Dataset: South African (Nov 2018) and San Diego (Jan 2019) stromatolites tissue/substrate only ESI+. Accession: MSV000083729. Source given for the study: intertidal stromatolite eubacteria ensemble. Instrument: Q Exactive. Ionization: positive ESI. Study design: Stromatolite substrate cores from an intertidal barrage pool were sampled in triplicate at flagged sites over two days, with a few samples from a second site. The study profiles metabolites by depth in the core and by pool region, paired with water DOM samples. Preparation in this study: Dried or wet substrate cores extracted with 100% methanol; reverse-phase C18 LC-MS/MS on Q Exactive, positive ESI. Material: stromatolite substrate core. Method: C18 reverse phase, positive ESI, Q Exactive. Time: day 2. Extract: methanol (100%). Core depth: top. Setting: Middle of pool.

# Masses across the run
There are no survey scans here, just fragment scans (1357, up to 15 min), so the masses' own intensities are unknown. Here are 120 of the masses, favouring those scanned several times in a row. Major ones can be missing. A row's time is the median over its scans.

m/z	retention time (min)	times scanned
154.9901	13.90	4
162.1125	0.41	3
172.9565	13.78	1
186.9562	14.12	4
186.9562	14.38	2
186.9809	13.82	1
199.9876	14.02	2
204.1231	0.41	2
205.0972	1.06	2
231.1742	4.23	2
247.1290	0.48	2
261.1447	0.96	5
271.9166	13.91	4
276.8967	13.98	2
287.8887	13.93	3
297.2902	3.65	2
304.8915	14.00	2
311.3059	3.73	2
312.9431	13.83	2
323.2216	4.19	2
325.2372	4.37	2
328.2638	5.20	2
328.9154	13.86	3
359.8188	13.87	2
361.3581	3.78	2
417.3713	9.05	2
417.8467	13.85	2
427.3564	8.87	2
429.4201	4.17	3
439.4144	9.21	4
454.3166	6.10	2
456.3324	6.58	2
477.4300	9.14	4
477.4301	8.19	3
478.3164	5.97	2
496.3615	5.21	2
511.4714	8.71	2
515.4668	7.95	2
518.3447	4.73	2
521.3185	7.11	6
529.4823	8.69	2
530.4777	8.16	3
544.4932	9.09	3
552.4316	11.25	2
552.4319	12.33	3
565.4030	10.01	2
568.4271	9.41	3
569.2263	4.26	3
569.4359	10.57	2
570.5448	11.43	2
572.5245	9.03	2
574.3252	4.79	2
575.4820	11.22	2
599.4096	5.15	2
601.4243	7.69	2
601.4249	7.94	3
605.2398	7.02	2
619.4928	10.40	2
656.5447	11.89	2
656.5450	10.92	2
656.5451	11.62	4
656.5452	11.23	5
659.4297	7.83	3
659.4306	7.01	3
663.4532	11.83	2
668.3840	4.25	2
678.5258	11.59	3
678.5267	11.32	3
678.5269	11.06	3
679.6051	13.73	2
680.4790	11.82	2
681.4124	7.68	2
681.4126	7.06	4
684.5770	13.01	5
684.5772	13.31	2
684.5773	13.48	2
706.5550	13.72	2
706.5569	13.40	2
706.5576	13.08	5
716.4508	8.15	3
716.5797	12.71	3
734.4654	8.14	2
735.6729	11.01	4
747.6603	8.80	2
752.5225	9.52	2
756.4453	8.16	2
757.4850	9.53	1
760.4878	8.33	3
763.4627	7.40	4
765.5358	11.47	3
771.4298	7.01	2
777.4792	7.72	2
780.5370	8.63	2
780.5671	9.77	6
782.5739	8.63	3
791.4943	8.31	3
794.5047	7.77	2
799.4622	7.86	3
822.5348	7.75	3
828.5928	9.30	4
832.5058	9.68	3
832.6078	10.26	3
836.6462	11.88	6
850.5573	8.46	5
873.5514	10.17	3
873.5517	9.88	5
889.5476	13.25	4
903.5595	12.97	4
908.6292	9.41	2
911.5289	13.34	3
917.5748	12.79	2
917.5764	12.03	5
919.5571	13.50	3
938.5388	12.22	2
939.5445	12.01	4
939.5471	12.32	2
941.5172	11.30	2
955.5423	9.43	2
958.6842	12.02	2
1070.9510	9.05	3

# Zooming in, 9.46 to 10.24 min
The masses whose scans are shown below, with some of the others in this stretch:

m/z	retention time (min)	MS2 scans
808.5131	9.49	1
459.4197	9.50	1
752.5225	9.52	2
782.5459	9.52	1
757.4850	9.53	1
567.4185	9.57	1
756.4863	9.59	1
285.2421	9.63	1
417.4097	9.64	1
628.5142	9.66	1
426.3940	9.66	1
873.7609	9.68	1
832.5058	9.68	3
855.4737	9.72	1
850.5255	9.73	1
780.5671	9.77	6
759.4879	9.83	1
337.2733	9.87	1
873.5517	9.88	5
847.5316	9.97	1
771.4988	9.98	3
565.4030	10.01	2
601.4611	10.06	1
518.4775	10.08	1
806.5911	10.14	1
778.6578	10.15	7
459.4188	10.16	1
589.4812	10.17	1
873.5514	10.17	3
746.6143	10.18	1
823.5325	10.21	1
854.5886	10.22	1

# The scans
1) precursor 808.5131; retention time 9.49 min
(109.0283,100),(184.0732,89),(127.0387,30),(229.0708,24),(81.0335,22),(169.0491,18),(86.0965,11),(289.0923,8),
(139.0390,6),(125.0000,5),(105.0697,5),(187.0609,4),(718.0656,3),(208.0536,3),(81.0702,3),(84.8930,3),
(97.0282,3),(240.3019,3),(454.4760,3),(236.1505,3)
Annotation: Tentative composition C44H75NO10P+. Estimated probability 0.66.
Peak assignments:
- 81.0335 C5H5O+
- 86.0965 C5H12N+
- 105.0697 C8H9+
- 109.0283 C6H5O2+
- 125.0000 C2H6O4P+
- 127.0387 C6H7O3+
- 139.0390 C7H7O3+
- 169.0491 C8H9O4+
- 184.0732 C5H15NO4P+
- 187.0609 C8H11O5+
- 229.0708 C10H13O6+

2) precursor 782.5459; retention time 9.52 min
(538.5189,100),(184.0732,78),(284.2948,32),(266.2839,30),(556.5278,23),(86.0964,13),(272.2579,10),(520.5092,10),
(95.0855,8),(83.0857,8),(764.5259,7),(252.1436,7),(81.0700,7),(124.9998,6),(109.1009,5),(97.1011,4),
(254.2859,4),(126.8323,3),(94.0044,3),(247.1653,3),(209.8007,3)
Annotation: Small ions: 95.0855 C7H11+, 86.0964 C5H12N+, 83.0857 C6H11+, 81.0700 C6H9+.

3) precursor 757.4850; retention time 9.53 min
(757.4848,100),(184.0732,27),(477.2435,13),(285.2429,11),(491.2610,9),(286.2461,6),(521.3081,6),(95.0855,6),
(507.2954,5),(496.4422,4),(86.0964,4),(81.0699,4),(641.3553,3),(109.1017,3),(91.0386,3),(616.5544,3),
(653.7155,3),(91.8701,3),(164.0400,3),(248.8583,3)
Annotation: Small ions: 109.1017 C8H13+, 95.0855 C7H11+, 91.0386 C3H7O3+, 86.0964 C5H12N+, 81.0699 C6H9+.

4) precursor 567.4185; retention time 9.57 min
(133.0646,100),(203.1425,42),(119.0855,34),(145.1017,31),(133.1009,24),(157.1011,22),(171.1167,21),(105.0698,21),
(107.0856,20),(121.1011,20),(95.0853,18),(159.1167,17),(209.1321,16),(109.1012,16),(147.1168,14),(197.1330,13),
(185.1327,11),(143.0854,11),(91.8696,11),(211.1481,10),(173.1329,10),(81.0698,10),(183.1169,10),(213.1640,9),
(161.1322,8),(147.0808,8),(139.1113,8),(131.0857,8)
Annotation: Likely formula C40H54O2 ([M+H]+, ion C40H55O2+). Estimated probability 0.92. Class: Prenol lipids.
Peak assignments:
- 81.0698 C6H9+
- 95.0853 C7H11+
- 105.0698 C8H9+
- 107.0856 C8H11+
- 109.1012 C8H13+
- 119.0855 C9H11+
- 121.1011 C9H13+
- 131.0857 C10H11+
- 133.0646 C9H9O+
- 133.1009 C10H13+
- 139.1113 C9H15O+
- 143.0854 C11H11+
- 145.1017 C11H13+
- 147.0808 C10H11O+
- 147.1168 C11H15+
- 157.1011 C12H13+
- 159.1167 C12H15+
- 161.1322 C12H17+
- 171.1167 C13H15+
- 173.1329 C13H17+
- 183.1169 C14H15+
- 185.1327 C14H17+
- 197.1330 C15H17+
- 203.1425 C14H19O+
- 209.1321 C16H17+
- 211.1481 C16H19+
- 213.1640 C16H21+
Structure candidates for C40H54O2 [M+H]+, most likely first:
- 3'-Hydroxyechinenone, CC(C=CC=C(C)C=CC1=C(C)CC(O)CC1(C)C)=CC=CC=C(C)C=CC=C(C)C=CC1=C(C)C(=O)CCC1(C)C: 0.17
- 4'-hydroxyechinenone, CC(C=CC=C(C)C=CC1=C(C)C(=O)CCC1(C)C)=CC=CC=C(C)C=CC=C(C)C=CC1=C(C)C(O)CCC1(C)C: 0.10
- CC(C=CC=C(C)C=CC1=C(C)C(=O)CCC1(C)C)=CC=CC=C(C)C=CC=C(C)C=CC1=C(C)CCC(O)C1(C)C: 0.04
- none of these: 0.69

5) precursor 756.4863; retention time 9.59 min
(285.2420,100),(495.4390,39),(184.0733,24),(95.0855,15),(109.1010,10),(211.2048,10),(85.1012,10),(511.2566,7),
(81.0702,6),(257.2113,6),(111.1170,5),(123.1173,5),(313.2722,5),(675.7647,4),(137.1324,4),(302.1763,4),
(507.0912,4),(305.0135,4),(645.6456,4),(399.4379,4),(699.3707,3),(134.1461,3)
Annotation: Ranked ion formulas (unconfirmed): C40H70NO12+, score 0.09. Small ions: 111.1170 C8H15+, 109.1010 C8H13+, 95.0855 C7H11+, 85.1012 C6H13+, 81.0702 C6H9+.

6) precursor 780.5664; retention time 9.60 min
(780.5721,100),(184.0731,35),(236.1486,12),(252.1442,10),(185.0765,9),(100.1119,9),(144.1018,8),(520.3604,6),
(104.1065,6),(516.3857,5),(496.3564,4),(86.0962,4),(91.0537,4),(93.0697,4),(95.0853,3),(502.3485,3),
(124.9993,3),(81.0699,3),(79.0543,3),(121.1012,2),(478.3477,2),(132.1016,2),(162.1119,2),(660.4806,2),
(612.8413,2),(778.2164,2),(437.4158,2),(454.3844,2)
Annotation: Small ions: 144.1018 C7H14NO2+, 121.1012 C9H13+, 104.1065 C5H14NO+, 100.1119 C6H14N+, 95.0853 C7H11+, 93.0697 C7H9+, 91.0537 C7H7+, 86.0962 C5H12N+, 81.0699 C6H9+, 79.0543 C6H7+. Commonly read as 104.1065 (choline), though other structures fit.

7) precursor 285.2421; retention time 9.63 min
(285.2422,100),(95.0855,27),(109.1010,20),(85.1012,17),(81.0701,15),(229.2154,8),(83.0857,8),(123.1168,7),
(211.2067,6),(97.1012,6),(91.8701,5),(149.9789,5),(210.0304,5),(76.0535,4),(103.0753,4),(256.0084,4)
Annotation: Tentatively the lipid MG 14:0 (C17H34O4, [M+H-H2O]+). Estimated probability 0.67.
Peak assignments:
- 81.0701 C6H9+
- 83.0857 C6H11+
- 85.1012 C6H13+
- 95.0855 C7H11+
- 97.1012 C7H13+
- 103.0753 C5H11O2+
- 109.1010 C8H13+
- 123.1168 C9H15+
- 229.2154 C14H29O2+
- 285.2422 C17H33O3+ (precursor)

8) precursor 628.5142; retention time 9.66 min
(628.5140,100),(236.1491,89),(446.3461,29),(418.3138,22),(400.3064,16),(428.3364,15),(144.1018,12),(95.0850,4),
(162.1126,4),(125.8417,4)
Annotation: Level 3: DGTS 26:0 | C36H69NO7 | [M+H]+.
Peak assignments:
- 95.0850 C7H11+
- 144.1018 C7H14NO2+
- 162.1126 C7H16NO3+
- 236.1491 C10H22NO5+
- 400.3064 C22H42NO5+
- 428.3364 C24H46NO5+
- 446.3461 C24H48NO6+
- 628.5140 C36H70NO7+ (precursor)

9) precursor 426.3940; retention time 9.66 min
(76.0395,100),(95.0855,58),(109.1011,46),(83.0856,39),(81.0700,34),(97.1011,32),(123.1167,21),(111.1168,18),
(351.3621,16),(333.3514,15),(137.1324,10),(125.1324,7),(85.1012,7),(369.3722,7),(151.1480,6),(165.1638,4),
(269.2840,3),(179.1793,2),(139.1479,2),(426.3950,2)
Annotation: Likely formula C26H51NO3 ([M+H]+, ion C26H52NO3+). Estimated probability 0.98.
Peak assignments:
- 76.0395 C2H6NO2+
- 81.0700 C6H9+
- 83.0856 C6H11+
- 85.1012 C6H13+
- 95.0855 C7H11+
- 97.1011 C7H13+
- 109.1011 C8H13+
- 111.1168 C8H15+
- 123.1167 C9H15+
- 125.1324 C9H17+
- 137.1324 C10H17+
- 151.1480 C11H19+
- 333.3514 C24H45+
- 351.3621 C24H47O+
- 369.3722 C24H49O2+
- 426.3950 C26H52NO3+ (precursor)

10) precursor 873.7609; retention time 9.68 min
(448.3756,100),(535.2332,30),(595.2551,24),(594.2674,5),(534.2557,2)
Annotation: Appears at about the same time as scan 9, and the two masses fit one molecule, C26H51NO3, as [M+H]+ there and [2M+Na]+ here. So this ion is probably C52H102N2NaO6+.
Peak assignments:
- 448.3756 C26H51NNaO3+

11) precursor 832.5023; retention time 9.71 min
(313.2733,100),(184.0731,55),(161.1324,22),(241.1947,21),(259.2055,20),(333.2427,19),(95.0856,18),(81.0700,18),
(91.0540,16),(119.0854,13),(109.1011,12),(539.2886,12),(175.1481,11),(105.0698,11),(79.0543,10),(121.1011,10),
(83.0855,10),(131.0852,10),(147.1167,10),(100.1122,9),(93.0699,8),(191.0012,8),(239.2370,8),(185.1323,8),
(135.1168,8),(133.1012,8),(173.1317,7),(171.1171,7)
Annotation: Small ions: 173.1317 C13H17+, 171.1171 C13H15+, 161.1324 C12H17+, 147.1167 C11H15+, 135.1168 C10H15+, 133.1012 C10H13+, 131.0852 C10H11+, 121.1011 C9H13+, 119.0854 C9H11+, 109.1011 C8H13+, 105.0698 C8H9+, 100.1122 C6H14N+, 95.0856 C7H11+, 93.0699 C7H9+, 91.0540 C7H7+, 83.0855 C6H11+, 81.0700 C6H9+, 79.0543 C6H7+. Commonly read as 91.0540 (benzyl or tropylium), though other structures fit.

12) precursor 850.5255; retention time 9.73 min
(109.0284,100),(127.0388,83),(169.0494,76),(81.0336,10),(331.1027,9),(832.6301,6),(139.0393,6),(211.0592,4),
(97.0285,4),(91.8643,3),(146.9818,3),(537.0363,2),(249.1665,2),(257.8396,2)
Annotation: Small ions: 139.0393 C7H7O3+, 127.0388 C6H7O3+, 109.0284 C6H5O2+, 81.0336 C5H5O+.

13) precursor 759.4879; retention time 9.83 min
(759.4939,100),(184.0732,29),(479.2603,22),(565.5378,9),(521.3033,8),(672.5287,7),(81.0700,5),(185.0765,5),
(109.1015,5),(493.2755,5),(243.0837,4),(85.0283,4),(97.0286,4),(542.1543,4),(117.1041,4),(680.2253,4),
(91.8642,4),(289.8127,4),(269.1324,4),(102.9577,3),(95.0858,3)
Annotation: Small ions: 109.1015 C8H13+, 97.0286 C5H5O2+, 95.0858 C7H11+, 85.0283 C4H5O2+, 81.0700 C6H9+.

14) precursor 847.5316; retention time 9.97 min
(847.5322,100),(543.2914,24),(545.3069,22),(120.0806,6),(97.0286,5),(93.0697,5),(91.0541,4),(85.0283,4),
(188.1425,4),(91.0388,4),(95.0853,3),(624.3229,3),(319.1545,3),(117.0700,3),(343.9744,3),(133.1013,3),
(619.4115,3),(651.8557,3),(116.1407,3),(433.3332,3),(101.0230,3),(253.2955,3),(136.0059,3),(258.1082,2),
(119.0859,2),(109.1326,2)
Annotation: Small ions: 133.1013 C10H13+, 120.0806 C8H10N+, 119.0859 C9H11+, 117.0700 C9H9+, 101.0230 C4H5O3+, 97.0286 C5H5O2+, 95.0853 C7H11+, 93.0697 C7H9+, 91.0541 C7H7+, 91.0388 C3H7O3+, 85.0283 C4H5O2+. Commonly read as 120.0806 (phenylalanine immonium), 91.0541 (benzyl or tropylium), though other structures fit.

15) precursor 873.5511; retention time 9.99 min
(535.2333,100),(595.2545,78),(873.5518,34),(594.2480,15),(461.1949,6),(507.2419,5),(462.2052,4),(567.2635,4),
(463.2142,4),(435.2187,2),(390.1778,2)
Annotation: Likely formula C54H72N4O6 ([M+H]+, ion C54H73N4O6+). Estimated probability 0.83. Class: Tetrapyrroles and derivatives.
Peak assignments:
- 462.2052 C31H28NO3+
- 535.2333 C32H31N4O4+
- 594.2480 C34H34N4O6+•
- 595.2545 C34H35N4O6+
- 873.5518 C54H73N4O6+ (precursor)

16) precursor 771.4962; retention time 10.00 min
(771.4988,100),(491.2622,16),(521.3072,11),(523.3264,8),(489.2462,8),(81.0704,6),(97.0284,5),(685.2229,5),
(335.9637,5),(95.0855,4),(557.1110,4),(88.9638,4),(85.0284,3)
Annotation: Small ions: 97.0284 C5H5O2+, 95.0855 C7H11+, 85.0284 C4H5O2+, 81.0704 C6H9+.

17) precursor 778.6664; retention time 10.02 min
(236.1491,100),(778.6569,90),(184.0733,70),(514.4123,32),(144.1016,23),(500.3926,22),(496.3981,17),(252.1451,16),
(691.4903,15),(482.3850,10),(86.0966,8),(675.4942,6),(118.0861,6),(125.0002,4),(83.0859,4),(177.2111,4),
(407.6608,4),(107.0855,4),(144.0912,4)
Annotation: Small ions: 118.0861 C5H12NO2+, 86.0966 C5H12N+.

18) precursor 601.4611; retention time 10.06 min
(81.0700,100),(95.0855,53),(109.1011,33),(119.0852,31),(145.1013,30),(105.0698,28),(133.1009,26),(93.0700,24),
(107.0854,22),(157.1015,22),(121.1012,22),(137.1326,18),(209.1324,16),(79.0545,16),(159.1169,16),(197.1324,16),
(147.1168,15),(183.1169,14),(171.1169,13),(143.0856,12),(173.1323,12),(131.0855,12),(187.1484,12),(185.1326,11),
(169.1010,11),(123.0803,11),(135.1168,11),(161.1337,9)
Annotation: Ranked ion formulas (unconfirmed): C41H61O3+, score 0.75; C34H66O6P+, score 0.09; C33H65N2O5S+, score 0.08. If right, neutral C41H60O3, [M+H]+. Assuming C41H61O3+: fragment formulas: 209.1324 C16H17+, 197.1324 C15H17+, 187.1484 C14H19+, 185.1326 C14H17+, 183.1169 C14H15+, 173.1323 C13H17+, 171.1169 C13H15+, 169.1010 C13H13+, 159.1169 C12H15+, 157.1015 C12H13+, 147.1168 C11H15+, 145.1013 C11H13+, 143.0856 C11H11+, 137.1326 C10H17+, 135.1168 C10H15+, 133.1009 C10H13+, 131.0855 C10H11+, 123.0803 C8H11O+, 121.1012 C9H13+, 119.0852 C9H11+, 109.1011 C8H13+, 107.0854 C8H11+, 105.0698 C8H9+, 95.0855 C7H11+, 93.0700 C7H9+, 81.0700 C6H9+, 79.0545 C6H7+.

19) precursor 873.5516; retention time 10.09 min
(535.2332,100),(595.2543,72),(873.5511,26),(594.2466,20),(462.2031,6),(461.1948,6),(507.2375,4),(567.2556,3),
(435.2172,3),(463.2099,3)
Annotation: Likely formula C54H72N4O6 ([M+H]+, ion C54H73N4O6+). Estimated probability 0.83. Class: Tetrapyrroles and derivatives.
Peak assignments:
- 462.2031 C26H28N3O5+
- 507.2375 C31H31N4O3+
- 535.2332 C32H31N4O4+
- 594.2466 C34H34N4O6+•
- 595.2543 C34H35N4O6+
- 873.5511 C54H73N4O6+ (precursor)

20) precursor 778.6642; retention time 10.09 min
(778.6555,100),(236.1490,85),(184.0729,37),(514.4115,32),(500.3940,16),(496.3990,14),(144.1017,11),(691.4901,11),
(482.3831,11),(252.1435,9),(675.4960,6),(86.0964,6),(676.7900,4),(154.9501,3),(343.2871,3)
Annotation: Small ions: 144.1017 C7H14NO2+, 86.0964 C5H12N+.

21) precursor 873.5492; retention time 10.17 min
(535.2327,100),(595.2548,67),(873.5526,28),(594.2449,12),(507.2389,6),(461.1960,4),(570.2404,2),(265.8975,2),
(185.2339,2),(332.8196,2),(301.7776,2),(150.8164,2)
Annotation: Likely formula C54H72N4O6 ([M+H]+, ion C54H73N4O6+). Estimated probability 0.83. Class: Tetrapyrroles and derivatives.
Peak assignments:
- 507.2389 C31H31N4O3+
- 535.2327 C32H31N4O4+
- 594.2449 C34H34N4O6+•
- 595.2548 C34H35N4O6+
- 873.5526 C54H73N4O6+ (precursor)

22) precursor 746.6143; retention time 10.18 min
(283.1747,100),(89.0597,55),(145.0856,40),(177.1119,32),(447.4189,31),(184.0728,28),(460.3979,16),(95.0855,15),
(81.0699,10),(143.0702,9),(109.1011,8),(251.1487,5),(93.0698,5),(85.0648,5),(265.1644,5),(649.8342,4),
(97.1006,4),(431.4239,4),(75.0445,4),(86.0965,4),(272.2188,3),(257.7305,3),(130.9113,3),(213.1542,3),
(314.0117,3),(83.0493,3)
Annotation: Tentative composition C42H84NO9+. Estimated probability 0.63.
Peak assignments:
- 81.0699 C6H9+
- 85.0648 C5H9O+
- 93.0698 C7H9+
- 95.0855 C7H11+
- 109.1011 C8H13+
- 143.0702 C7H11O3+
- 145.0856 C7H13O3+
- 251.1487 C11H23O6+
- 265.1644 C12H25O6+
- 283.1747 C12H27O7+
- 460.3979 C26H54NO5+

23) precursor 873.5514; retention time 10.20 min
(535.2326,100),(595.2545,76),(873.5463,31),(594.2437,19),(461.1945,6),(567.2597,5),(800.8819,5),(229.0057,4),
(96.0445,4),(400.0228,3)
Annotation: Likely formula C54H72N4O6 ([M+H]+, ion C54H73N4O6+). Estimated probability 0.83. Class: Tetrapyrroles and derivatives.
Peak assignments:
- 461.1945 C28H29O6+
- 535.2326 C32H31N4O4+
- 567.2597 C33H35N4O5+
- 595.2545 C34H35N4O6+
- 873.5463 C54H73N4O6+ (precursor)

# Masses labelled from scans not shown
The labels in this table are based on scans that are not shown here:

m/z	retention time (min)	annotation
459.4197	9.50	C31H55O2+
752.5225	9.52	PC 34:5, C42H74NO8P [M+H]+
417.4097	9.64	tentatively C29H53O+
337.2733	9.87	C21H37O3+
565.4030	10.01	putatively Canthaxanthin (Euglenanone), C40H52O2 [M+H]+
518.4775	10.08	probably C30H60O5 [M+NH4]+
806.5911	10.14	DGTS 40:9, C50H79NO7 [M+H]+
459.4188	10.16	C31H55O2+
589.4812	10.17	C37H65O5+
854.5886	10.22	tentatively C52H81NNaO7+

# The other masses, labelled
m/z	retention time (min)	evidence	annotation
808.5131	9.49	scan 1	tentatively C44H75NO10P+
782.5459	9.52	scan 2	unknown
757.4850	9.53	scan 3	unknown
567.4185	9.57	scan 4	probably C40H54O2 [M+H]+
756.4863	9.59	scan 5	unknown
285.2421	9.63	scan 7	tentatively MG 14:0, C17H34O4 [M+H-H2O]+
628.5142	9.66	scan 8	DGTS 26:0, C36H69NO7 [M+H]+
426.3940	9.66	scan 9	probably C26H51NO3 [M+H]+
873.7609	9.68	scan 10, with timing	probably [2M+Na]+ of the molecule that gives 426.3940 (C26H51NO3)
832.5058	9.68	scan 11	unknown
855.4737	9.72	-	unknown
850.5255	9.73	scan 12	unknown
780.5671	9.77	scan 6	unknown
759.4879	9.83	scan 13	unknown
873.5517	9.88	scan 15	probably C54H72N4O6 [M+H]+
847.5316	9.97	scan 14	unknown
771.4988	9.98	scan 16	unknown
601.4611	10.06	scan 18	unknown
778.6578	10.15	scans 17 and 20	unknown
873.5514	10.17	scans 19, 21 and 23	probably C54H72N4O6 [M+H]+
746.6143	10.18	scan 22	tentatively C42H84NO9+
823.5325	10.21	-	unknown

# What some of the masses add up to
- At 9.66 min, 2 masses probably come from one molecule, C26H51NO3: 426.3940 [M+H]+ and 873.7609 [2M+Na]+.